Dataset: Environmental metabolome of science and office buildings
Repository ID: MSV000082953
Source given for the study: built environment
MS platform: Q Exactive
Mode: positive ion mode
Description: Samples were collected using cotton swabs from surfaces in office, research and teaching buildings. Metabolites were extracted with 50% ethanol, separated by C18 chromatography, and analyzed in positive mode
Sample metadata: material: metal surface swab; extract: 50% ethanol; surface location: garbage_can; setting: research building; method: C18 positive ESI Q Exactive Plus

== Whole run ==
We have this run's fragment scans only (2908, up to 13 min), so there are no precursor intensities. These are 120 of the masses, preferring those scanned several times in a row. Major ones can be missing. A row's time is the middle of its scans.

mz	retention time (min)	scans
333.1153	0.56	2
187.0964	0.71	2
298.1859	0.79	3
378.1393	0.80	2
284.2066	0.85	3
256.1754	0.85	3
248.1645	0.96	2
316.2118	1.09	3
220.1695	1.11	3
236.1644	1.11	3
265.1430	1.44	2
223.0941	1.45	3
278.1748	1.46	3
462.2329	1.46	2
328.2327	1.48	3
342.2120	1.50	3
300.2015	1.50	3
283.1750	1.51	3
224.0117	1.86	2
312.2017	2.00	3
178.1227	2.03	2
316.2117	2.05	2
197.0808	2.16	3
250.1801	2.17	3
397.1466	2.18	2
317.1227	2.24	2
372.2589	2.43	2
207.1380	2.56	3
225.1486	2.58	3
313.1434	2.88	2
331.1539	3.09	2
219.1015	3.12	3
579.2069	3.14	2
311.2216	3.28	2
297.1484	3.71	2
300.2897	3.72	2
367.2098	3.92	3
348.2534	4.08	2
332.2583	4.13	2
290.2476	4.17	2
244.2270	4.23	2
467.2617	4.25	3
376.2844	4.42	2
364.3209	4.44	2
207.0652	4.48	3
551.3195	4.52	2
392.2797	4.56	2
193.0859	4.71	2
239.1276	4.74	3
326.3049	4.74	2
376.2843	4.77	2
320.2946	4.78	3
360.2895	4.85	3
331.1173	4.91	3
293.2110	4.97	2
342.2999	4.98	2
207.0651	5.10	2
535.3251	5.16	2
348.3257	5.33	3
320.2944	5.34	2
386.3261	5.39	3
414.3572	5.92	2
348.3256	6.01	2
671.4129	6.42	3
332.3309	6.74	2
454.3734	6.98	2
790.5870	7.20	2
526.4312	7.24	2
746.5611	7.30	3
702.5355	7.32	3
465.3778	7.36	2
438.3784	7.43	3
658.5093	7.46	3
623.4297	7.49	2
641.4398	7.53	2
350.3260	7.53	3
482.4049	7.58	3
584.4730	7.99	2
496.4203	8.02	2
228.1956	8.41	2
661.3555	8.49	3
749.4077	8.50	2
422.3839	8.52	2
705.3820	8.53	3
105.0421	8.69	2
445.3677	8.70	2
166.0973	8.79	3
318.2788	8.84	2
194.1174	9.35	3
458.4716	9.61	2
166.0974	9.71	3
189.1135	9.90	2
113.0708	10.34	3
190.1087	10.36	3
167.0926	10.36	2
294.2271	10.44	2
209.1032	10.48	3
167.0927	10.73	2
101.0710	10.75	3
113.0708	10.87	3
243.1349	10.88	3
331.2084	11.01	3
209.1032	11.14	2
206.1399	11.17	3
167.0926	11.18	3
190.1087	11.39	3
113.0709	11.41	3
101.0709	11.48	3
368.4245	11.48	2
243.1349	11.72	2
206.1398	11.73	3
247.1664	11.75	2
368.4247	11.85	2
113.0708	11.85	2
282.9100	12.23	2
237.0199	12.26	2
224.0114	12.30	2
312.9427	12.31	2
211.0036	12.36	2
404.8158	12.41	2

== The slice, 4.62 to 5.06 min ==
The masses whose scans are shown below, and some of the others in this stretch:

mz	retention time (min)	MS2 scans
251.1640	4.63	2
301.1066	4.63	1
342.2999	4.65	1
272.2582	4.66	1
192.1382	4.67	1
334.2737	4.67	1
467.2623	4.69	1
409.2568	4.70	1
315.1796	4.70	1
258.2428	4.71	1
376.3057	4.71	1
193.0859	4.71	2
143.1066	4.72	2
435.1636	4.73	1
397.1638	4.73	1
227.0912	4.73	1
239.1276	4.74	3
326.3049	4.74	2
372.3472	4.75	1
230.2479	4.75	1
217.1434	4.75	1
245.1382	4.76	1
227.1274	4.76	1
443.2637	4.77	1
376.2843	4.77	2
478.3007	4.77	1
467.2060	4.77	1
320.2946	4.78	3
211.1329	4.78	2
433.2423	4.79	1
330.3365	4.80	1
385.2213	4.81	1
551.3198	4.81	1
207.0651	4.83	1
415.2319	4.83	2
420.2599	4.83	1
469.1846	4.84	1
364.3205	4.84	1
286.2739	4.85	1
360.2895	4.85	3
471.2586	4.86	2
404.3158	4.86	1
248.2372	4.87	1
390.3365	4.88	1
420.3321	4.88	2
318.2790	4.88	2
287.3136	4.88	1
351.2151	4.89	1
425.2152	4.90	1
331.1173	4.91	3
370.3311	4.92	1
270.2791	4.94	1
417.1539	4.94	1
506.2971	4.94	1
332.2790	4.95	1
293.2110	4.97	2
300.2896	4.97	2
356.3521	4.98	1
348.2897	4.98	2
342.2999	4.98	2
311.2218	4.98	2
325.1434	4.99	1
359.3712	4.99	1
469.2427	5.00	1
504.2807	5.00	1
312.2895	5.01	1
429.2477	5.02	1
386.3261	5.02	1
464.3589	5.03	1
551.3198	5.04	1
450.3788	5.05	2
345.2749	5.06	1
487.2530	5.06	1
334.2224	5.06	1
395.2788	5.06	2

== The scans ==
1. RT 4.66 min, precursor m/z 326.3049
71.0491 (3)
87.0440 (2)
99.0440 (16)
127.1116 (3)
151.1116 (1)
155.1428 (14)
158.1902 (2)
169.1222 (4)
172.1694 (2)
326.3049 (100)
Ion formula probably C20H40NO2+.
Peak assignments:
  326.3049 C20H40NO2+ (precursor)
  172.1694 C10H22NO+
  169.1222 C10H17O2+
  158.1902 C10H24N+
  155.1428 C10H19O+
  151.1116 C10H15O+
  127.1116 C8H15O+
  99.0440 C5H7O2+
  87.0440 C4H7O2+
  71.0491 C4H7O+

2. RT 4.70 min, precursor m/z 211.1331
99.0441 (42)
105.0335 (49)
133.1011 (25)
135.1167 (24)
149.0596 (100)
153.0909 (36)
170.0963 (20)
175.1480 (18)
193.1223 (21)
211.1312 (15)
Composition C12H19O3+; not identified further.
Peak assignments:
  211.1312 C12H19O3+ (precursor)
  193.1223 C12H17O2+ (loss of H2O)
  153.0909 C9H13O2+ (loss of C3H6O)
  149.0596 C9H9O2+
  135.1167 C10H15+ (loss of C2H4O3)
  133.1011 C10H13+ (loss of C2H6O3)
  105.0335 C7H5O+
  99.0441 C5H7O2+

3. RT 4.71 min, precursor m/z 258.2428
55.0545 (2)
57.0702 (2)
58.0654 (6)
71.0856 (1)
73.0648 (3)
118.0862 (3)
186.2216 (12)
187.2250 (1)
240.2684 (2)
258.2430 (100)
Composition C15H32NO2+; not identified further.
Peak assignments:
  258.2430 C15H32NO2+ (precursor)
  186.2216 C12H28N+ (loss of C3H4O2)
  118.0862 C5H12NO2+
  73.0648 C4H9O+
  71.0856 C5H11+
  58.0654 C3H8N+
  57.0702 C4H9+
  55.0545 C4H7+

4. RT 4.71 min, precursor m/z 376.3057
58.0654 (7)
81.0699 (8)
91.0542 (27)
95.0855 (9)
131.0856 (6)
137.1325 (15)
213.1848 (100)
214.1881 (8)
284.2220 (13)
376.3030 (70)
Ranked ion formulas (unconfirmed): C20H42NO5+ 0.66. Under C20H42NO5+: fragments: 213.1848 C13H25O2+, 137.1325 C10H17+, 131.0856 C10H11+, 95.0855 C7H11+, 91.0542 C7H7+, 81.0699 C6H9+.

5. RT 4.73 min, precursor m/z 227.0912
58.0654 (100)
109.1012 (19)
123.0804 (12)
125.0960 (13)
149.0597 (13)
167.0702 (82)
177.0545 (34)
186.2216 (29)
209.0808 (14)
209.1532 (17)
Ion C11H15O5+, likely [M+H]+ of C11H14O5; structure open.
Peak assignments:
  209.0808 C11H13O4+ (loss of H2O)
  177.0545 C10H9O3+
  167.0702 C9H11O3+ (loss of C2H4O2)
  149.0597 C9H9O2+ (loss of C2H6O3)
  125.0960 C8H13O+
  123.0804 C8H11O+
  109.1012 C8H13+
Ranked candidates for C11H14O5 [M+H]+:
  Genipin, COC(=O)C1=COC(O)C2C(CO)=CCC12: 0.44
  COC(=O)C1=COC(O)C2C1CC1OC12C: 0.05
  not listed: 0.51

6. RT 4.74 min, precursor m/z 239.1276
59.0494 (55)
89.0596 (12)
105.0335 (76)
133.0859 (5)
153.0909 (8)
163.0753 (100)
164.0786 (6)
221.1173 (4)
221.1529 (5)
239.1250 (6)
Ion C13H19O4+, likely [M+H]+ of C13H18O4; structure open. Class: Benzene and substituted derivatives.
Peak assignments:
  239.1250 C13H19O4+ (precursor)
  221.1173 C13H17O3+ (loss of H2O)
  163.0753 C10H11O2+ (loss of C3H8O2)
  153.0909 C9H13O2+ (loss of C4H6O2)
  133.0859 C6H13O3+
  105.0335 C7H5O+
  89.0596 C4H9O2+
  59.0494 C3H7O+
Ranked candidates for C13H18O4 [M+H]+:
  1-(2-hydroxypropoxy)propan-2-yl benzoate, CC(O)COCC(C)OC(=O)c1ccccc1: 0.10
  not listed: 0.90

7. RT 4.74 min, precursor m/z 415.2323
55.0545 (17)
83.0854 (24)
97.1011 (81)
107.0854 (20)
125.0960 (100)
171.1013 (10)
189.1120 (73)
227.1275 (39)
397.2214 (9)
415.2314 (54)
Composition C21H35O8+; not identified further.
Peak assignments:
  415.2314 C21H35O8+ (precursor)
  397.2214 C21H33O7+ (loss of H2O)
  227.1275 C12H19O4+
  189.1120 C9H17O4+
  171.1013 C9H15O3+
  125.0960 C8H13O+
  107.0854 C8H11+
  97.1011 C7H13+
  83.0854 C6H11+
  55.0545 C4H7+

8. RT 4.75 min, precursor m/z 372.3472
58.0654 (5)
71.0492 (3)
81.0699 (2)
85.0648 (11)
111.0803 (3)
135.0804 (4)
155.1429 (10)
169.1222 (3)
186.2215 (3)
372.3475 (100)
Ion formula probably C22H46NO3+.
Peak assignments:
  372.3475 C22H46NO3+ (precursor)
  186.2215 C12H28N+
  169.1222 C10H17O2+
  155.1429 C10H19O+
  135.0804 C9H11O+
  111.0803 C7H11O+
  85.0648 C5H9O+
  81.0699 C6H9+
  71.0492 C4H7O+
  58.0654 C3H8N+

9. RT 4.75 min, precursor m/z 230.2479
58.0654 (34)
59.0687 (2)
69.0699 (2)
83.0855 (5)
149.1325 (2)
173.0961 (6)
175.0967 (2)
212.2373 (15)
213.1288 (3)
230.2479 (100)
Ion C14H32NO+, likely [M+H]+ of C14H31NO; structure open.
Peak assignments:
  230.2479 C14H32NO+ (precursor)
  212.2373 C14H30N+ (loss of H2O)
  83.0855 C6H11+
  69.0699 C5H9+
  58.0654 C3H8N+

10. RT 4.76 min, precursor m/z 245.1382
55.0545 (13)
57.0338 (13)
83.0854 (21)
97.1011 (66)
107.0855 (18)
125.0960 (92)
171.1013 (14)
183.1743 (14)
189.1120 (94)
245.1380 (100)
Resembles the [M+H]+ spectrum of Diethyl 2-methyl-3-oxosuccinate (CCOC(=O)C(=O)C(C)C(=O)OCC, m/z 203.0914); the precursor differs by +C3H6. So [M+H]+ of C12H20O5. Treat the relationship as a lead only.
Peak assignments:
  245.1380 C12H21O5+ (precursor)
  189.1120 C9H17O4+ (loss of C3H4O)
  171.1013 C9H15O3+ (loss of C3H6O2)
  125.0960 C8H13O+
  107.0855 C8H11+
  97.1011 C7H13+
  83.0854 C6H11+
  57.0338 C3H5O+
  55.0545 C4H7+

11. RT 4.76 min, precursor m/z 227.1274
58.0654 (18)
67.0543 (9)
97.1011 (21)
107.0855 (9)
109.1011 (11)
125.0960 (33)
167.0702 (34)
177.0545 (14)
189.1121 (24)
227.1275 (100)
Appears at about the same time as scan 10, and together they fit one molecule, C12H20O5, as [M+H]+ there and [M+H-H2O]+ here. That would make the ion C12H19O4+.
Peak assignments:
  227.1275 C12H19O4+ (precursor)
  189.1121 C9H17O4+ (loss of C3H2)
  167.0702 C9H11O3+ (loss of C3H8O)
  125.0960 C8H13O+
  109.1011 C8H13+
  107.0855 C8H11+
  97.1011 C7H13+
  67.0543 C5H7+

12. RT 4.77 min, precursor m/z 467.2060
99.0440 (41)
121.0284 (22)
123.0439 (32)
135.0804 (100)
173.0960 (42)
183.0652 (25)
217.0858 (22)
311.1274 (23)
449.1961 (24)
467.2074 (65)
Composition C27H31O7+; not identified further.
Peak assignments:
  467.2074 C27H31O7+ (precursor)
  449.1961 C27H29O6+ (loss of H2O)
  311.1274 C19H19O4+
  217.0858 C13H13O3+
  183.0652 C9H11O4+
  173.0960 C12H13O+
  135.0804 C9H11O+
  123.0439 C7H7O2+
  121.0284 C7H5O2+
  99.0440 C5H7O2+

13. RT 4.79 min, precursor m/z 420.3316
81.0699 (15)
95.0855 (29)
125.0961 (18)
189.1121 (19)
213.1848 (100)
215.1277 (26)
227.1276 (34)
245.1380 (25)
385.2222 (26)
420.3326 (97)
Ranked ion formulas (unconfirmed): C22H46NO6+ 0.53. Under C22H46NO6+: assigned ions: 227.1276 C12H19O4+, 215.1277 C11H19O4+, 213.1848 C13H25O2+, 189.1121 C9H17O4+, 125.0961 C8H13O+, 95.0855 C7H11+, 81.0699 C6H9+.

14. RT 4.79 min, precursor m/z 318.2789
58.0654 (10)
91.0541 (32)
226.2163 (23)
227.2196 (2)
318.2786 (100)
Composition C21H36NO+; not identified further. Class: Benzene and substituted derivatives.
Peak assignments:
  318.2786 C21H36NO+ (precursor)
  226.2163 C14H28NO+ (loss of C7H8)
  91.0541 C7H7+
  58.0654 C3H8N+

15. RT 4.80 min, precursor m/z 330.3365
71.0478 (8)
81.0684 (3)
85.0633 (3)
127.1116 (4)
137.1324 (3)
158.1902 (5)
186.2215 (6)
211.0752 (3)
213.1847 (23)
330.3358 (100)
Ion formula probably C20H44NO2+.

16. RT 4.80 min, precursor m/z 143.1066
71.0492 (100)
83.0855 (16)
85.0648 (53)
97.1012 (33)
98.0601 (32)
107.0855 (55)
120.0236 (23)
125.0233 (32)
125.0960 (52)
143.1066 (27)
Composition C8H15O2+; not identified further.
Peak assignments:
  143.1066 C8H15O2+ (precursor)
  125.0960 C8H13O+ (loss of H2O)
  107.0855 C8H11+ (loss of 2 H2O)
  97.1012 C7H13+ (loss of CH2O2)
  85.0648 C5H9O+ (loss of C3H6O)
  83.0855 C6H11+ (loss of C2H4O2)
  71.0492 C4H7O+ (loss of C4H8O)

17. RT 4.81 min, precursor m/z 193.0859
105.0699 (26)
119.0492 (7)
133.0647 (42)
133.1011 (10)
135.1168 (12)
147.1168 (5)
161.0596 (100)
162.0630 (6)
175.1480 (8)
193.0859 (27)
Composition C11H13O3+; not identified further.
Peak assignments:
  193.0859 C11H13O3+ (precursor)
  161.0596 C10H9O2+ (loss of CH4O)
  133.0647 C9H9O+ (loss of C2H4O2)
  119.0492 C8H7O+ (loss of C3H6O2)
  105.0699 C8H9+ (loss of C3H4O3)

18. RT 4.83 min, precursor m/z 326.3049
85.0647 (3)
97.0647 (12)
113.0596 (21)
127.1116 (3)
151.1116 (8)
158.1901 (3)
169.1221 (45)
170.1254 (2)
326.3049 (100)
Composition C20H40NO2+; not identified further.
Peak assignments:
  326.3049 C20H40NO2+ (precursor)
  169.1221 C10H17O2+
  158.1901 C10H24N+
  151.1116 C10H15O+
  127.1116 C8H15O+
  113.0596 C6H9O2+
  97.0647 C6H9O+
  85.0647 C5H9O+

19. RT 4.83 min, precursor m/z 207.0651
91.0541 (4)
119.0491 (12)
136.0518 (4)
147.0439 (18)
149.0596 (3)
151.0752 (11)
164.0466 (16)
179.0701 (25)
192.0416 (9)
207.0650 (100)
Ion C11H11O4+, likely [M+H]+ of C11H10O4; structure open.
Peak assignments:
  207.0650 C11H11O4+ (precursor)
  192.0416 C10H8O4+•
  179.0701 C10H11O3+ (loss of CO)
  164.0466 C9H8O3+•
  151.0752 C9H11O2+ (loss of C2O2)
  149.0596 C9H9O2+ (loss of C2H2O2)
  147.0439 C9H7O2+ (loss of C2H4O2)
  136.0518 C8H8O2+•
  119.0491 C8H7O+ (loss of C3H4O3)
  91.0541 C7H7+

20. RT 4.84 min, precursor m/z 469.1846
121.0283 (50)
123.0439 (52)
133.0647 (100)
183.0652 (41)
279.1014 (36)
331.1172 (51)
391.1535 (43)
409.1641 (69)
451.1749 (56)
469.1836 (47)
Precursor loses H2O to 451.1749, C2H4O2 to 409.1641. Ranked ion formulas (unconfirmed): C26H29O8+ 0.74; C18H33N2O10S+ 0.16. Under C26H29O8+: fragments: 451.1749 C26H27O7+, 409.1641 C24H25O6+, 391.1535 C24H23O5+, 331.1172 C18H19O6+, 279.1014 C18H15O3+, 183.0652 C9H11O4+, 133.0647 C9H9O+, 123.0439 C7H7O2+, 121.0283 C7H5O2+.

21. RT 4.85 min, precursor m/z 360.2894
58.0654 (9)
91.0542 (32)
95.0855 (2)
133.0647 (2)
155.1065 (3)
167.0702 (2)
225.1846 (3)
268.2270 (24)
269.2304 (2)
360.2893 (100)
Composition C23H38NO2+; not identified further. Class: Benzene and substituted derivatives.
Peak assignments:
  360.2893 C23H38NO2+ (precursor)
  268.2270 C16H30NO2+ (loss of C7H8)
  225.1846 C14H25O2+
  155.1065 C9H15O2+
  133.0647 C9H9O+
  95.0855 C7H11+
  91.0542 C7H7+
  58.0654 C3H8N+

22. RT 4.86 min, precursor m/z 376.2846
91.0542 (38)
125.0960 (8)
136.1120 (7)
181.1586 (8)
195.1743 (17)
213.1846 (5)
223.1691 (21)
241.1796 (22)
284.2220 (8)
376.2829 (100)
Composition C23H38NO3+; not identified further.
Peak assignments:
  376.2829 C23H38NO3+ (precursor)
  284.2220 C16H30NO3+ (loss of C7H8)
  241.1796 C14H25O3+
  223.1691 C14H23O2+
  213.1846 C13H25O2+
  195.1743 C13H23O+
  181.1586 C12H21O+
  136.1120 C9H14N+
  125.0960 C8H13O+
  91.0542 C7H7+

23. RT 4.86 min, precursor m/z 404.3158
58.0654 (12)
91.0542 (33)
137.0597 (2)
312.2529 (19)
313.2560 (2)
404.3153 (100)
Composition C25H42NO3+; not identified further.
Peak assignments:
  404.3153 C25H42NO3+ (precursor)
  312.2529 C18H34NO3+ (loss of C7H8)
  137.0597 C8H9O2+
  91.0542 C7H7+
  58.0654 C3H8N+

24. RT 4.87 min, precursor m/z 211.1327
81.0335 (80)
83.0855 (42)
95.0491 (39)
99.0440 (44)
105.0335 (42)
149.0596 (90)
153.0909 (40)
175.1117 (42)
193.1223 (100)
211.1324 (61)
Composition C12H19O3+; not identified further.
Peak assignments:
  211.1324 C12H19O3+ (precursor)
  193.1223 C12H17O2+ (loss of H2O)
  175.1117 C12H15O+ (loss of 2 H2O)
  153.0909 C9H13O2+ (loss of C3H6O)
  149.0596 C9H9O2+
  105.0335 C7H5O+
  99.0440 C5H7O2+
  95.0491 C6H7O+
  83.0855 C6H11+
  81.0335 C5H5O+

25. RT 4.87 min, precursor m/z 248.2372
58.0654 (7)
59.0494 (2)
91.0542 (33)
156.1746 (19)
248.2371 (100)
Composition C17H30N+; not identified further. Class: Benzene and substituted derivatives.
Peak assignments:
  248.2371 C17H30N+ (precursor)
  156.1746 C10H22N+ (loss of C7H8)
  91.0542 C7H7+
  58.0654 C3H8N+

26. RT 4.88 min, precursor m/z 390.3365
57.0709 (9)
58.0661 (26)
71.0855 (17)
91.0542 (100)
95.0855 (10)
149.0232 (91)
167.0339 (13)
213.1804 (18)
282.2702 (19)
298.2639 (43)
Ion formula probably C25H44NO2+.

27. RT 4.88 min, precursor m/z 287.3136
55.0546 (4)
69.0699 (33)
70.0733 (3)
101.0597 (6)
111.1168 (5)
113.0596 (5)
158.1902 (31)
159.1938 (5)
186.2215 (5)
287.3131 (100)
Ion formula probably C18H40NO+. What was isolated is the M+1 isotope of that ion.

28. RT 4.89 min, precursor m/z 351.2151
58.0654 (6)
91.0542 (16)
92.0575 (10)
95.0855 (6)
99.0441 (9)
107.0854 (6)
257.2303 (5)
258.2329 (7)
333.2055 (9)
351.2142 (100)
Precursor loses H2O to 333.2055. Fragments with one fitting formula: 107.0854 C8H11+, 99.0441 C5H7O2+, 95.0855 C7H11+, 91.0542 C7H7+, 58.0654 C3H8N+.

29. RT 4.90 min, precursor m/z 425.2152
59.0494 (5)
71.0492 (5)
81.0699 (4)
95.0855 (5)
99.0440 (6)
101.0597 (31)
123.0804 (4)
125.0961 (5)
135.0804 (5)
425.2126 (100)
Ion formula probably C20H34NaO8+. Another ion of the same compound would help confirm this.
Peak assignments:
  425.2126 C20H34NaO8+ (precursor)
  135.0804 C9H11O+
  125.0961 C8H13O+
  123.0804 C8H11O+
  101.0597 C5H9O2+
  99.0440 C5H7O2+
  95.0855 C7H11+
  81.0699 C6H9+
  71.0492 C4H7O+
  59.0494 C3H7O+

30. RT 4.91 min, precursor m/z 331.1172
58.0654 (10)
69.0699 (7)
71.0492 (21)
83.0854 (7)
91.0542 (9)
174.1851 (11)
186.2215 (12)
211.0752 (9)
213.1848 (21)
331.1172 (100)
Ion formula probably C18H19O6+.
Peak assignments:
  331.1172 C18H19O6+ (precursor)
  211.0752 C14H11O2+
  91.0542 C7H7+
  83.0854 C6H11+
  71.0492 C4H7O+
  69.0699 C5H9+

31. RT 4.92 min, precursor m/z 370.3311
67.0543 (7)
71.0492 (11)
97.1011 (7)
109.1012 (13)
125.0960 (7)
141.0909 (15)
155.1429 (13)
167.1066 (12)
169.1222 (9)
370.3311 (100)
Ion formula probably C22H44NO3+.
Peak assignments:
  370.3311 C22H44NO3+ (precursor)
  169.1222 C10H17O2+
  167.1066 C10H15O2+
  155.1429 C10H19O+
  141.0909 C8H13O2+
  125.0960 C8H13O+
  109.1012 C8H13+
  97.1011 C7H13+
  71.0492 C4H7O+
  67.0543 C5H7+

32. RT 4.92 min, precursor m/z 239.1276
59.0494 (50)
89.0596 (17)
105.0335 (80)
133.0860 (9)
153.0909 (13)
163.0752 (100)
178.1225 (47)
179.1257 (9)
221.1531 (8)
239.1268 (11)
Ion C13H19O4+, likely [M+H]+ of C13H18O4; structure open. Class: Benzene and substituted derivatives.
Peak assignments:
  239.1268 C13H19O4+ (precursor)
  163.0752 C10H11O2+ (loss of C3H8O2)
  153.0909 C9H13O2+ (loss of C4H6O2)
  133.0860 C6H13O3+
  105.0335 C7H5O+
  89.0596 C4H9O2+
  59.0494 C3H7O+

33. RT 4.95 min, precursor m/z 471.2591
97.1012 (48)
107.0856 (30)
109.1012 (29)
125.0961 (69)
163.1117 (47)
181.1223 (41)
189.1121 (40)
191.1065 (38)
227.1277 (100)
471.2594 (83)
Ion formula probably C24H39O9+.
Peak assignments:
  471.2594 C24H39O9+ (precursor)
  227.1277 C12H19O4+
  191.1065 C12H15O2+
  189.1121 C9H17O4+
  181.1223 C11H17O2+
  163.1117 C11H15O+
  125.0961 C8H13O+
  109.1012 C8H13+
  107.0856 C8H11+
  97.1012 C7H13+

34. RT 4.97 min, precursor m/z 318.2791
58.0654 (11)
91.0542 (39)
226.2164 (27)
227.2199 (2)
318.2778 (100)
Composition C21H36NO+; not identified further. Class: Benzene and substituted derivatives.
Peak assignments:
  318.2778 C21H36NO+ (precursor)
  226.2164 C14H28NO+ (loss of C7H8)
  91.0542 C7H7+
  58.0654 C3H8N+

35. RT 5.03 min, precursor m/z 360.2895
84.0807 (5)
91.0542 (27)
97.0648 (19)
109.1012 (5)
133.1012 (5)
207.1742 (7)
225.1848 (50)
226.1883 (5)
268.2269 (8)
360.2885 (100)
Composition C23H38NO2+; not identified further. Class: Benzene and substituted derivatives.
Peak assignments:
  360.2885 C23H38NO2+ (precursor)
  268.2269 C16H30NO2+ (loss of C7H8)
  225.1848 C14H25O2+
  207.1742 C14H23O+
  133.1012 C10H13+
  109.1012 C8H13+
  97.0648 C6H9O+
  91.0542 C7H7+
  84.0807 C5H10N+

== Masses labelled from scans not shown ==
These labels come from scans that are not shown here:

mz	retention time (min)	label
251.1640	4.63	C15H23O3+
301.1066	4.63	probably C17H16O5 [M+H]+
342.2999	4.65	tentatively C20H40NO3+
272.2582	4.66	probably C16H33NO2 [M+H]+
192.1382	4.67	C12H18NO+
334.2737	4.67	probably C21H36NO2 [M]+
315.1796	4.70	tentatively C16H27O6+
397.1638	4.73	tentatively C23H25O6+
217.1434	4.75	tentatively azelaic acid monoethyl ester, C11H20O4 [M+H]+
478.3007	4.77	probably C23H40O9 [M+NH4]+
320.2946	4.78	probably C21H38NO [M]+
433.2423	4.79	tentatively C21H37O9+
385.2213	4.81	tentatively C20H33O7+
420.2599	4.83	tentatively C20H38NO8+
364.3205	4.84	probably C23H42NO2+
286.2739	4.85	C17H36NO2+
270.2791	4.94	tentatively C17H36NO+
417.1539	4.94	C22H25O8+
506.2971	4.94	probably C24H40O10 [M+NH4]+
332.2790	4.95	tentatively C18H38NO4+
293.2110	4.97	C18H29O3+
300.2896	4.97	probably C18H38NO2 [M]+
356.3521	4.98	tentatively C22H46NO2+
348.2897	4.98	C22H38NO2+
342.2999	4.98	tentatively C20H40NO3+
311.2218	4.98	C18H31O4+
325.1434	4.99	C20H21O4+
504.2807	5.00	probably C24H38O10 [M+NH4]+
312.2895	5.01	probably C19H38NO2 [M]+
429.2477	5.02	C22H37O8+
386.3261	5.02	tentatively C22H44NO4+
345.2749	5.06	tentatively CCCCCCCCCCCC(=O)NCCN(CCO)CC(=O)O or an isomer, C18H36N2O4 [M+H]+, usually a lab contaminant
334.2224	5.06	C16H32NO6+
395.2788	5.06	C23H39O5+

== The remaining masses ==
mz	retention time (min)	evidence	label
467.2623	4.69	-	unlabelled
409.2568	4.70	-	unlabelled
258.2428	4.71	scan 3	C15H32NO2+
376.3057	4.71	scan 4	unlabelled
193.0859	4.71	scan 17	C11H13O3+
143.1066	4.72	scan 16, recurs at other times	C8H15O2+ (perhaps background, or a peak's tail)
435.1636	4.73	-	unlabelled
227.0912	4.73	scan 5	probably C11H14O5 [M+H]+
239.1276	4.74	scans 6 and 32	probably C13H18O4 [M+H]+
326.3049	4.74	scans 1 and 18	tentatively C20H40NO2+
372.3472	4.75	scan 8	tentatively C22H46NO3+
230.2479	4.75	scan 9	probably C14H31NO [M+H]+
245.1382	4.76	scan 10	probably C12H20O5 [M+H]+
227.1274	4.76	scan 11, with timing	probably [M+H-H2O]+ of the molecule that gives 245.1382 (C12H20O5)
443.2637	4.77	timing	probably [M+H-H2O]+ of the molecule that gives 478.3007 (C23H40O9)
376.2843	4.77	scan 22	C23H38NO3+
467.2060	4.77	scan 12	C27H31O7+
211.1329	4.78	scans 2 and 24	C12H19O3+
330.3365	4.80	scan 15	tentatively C20H44NO2+
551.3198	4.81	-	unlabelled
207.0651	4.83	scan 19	probably C11H10O4 [M+H]+
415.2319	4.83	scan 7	C21H35O8+
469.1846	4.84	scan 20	unlabelled
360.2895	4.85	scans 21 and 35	C23H38NO2+
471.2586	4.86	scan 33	tentatively C24H39O9+
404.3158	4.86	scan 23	C25H42NO3+
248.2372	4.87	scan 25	C17H30N+
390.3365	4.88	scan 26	tentatively C25H44NO2+
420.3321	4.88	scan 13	unlabelled
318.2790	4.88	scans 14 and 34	C21H36NO+
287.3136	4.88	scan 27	perhaps an isotope peak of C18H40NO+
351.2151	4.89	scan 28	unlabelled
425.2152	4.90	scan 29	tentatively C20H34NaO8+
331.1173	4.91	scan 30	tentatively C18H19O6+
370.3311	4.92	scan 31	tentatively C22H44NO3+
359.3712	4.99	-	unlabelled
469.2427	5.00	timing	probably [M+H-H2O]+ of the molecule that gives 504.2807 (C24H38O10)
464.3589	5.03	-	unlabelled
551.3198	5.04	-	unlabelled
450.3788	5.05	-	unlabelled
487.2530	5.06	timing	probably [M+H]+ of the molecule that gives 504.2807 (C24H38O10)

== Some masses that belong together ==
- At 4.76 min, 2 masses probably come from one molecule, C12H20O5: 245.1382 [M+H]+ and 227.1274 [M+H-H2O]+.
- At 4.77 min, 2 masses probably come from one molecule, C23H40O9: 478.3007 [M+NH4]+ and 443.2637 [M+H-H2O]+.
- At 5.00 min, 3 masses probably come from one molecule, C24H38O10: 504.2807 [M+NH4]+, 487.2530 [M+H]+ and 469.2427 [M+H-H2O]+.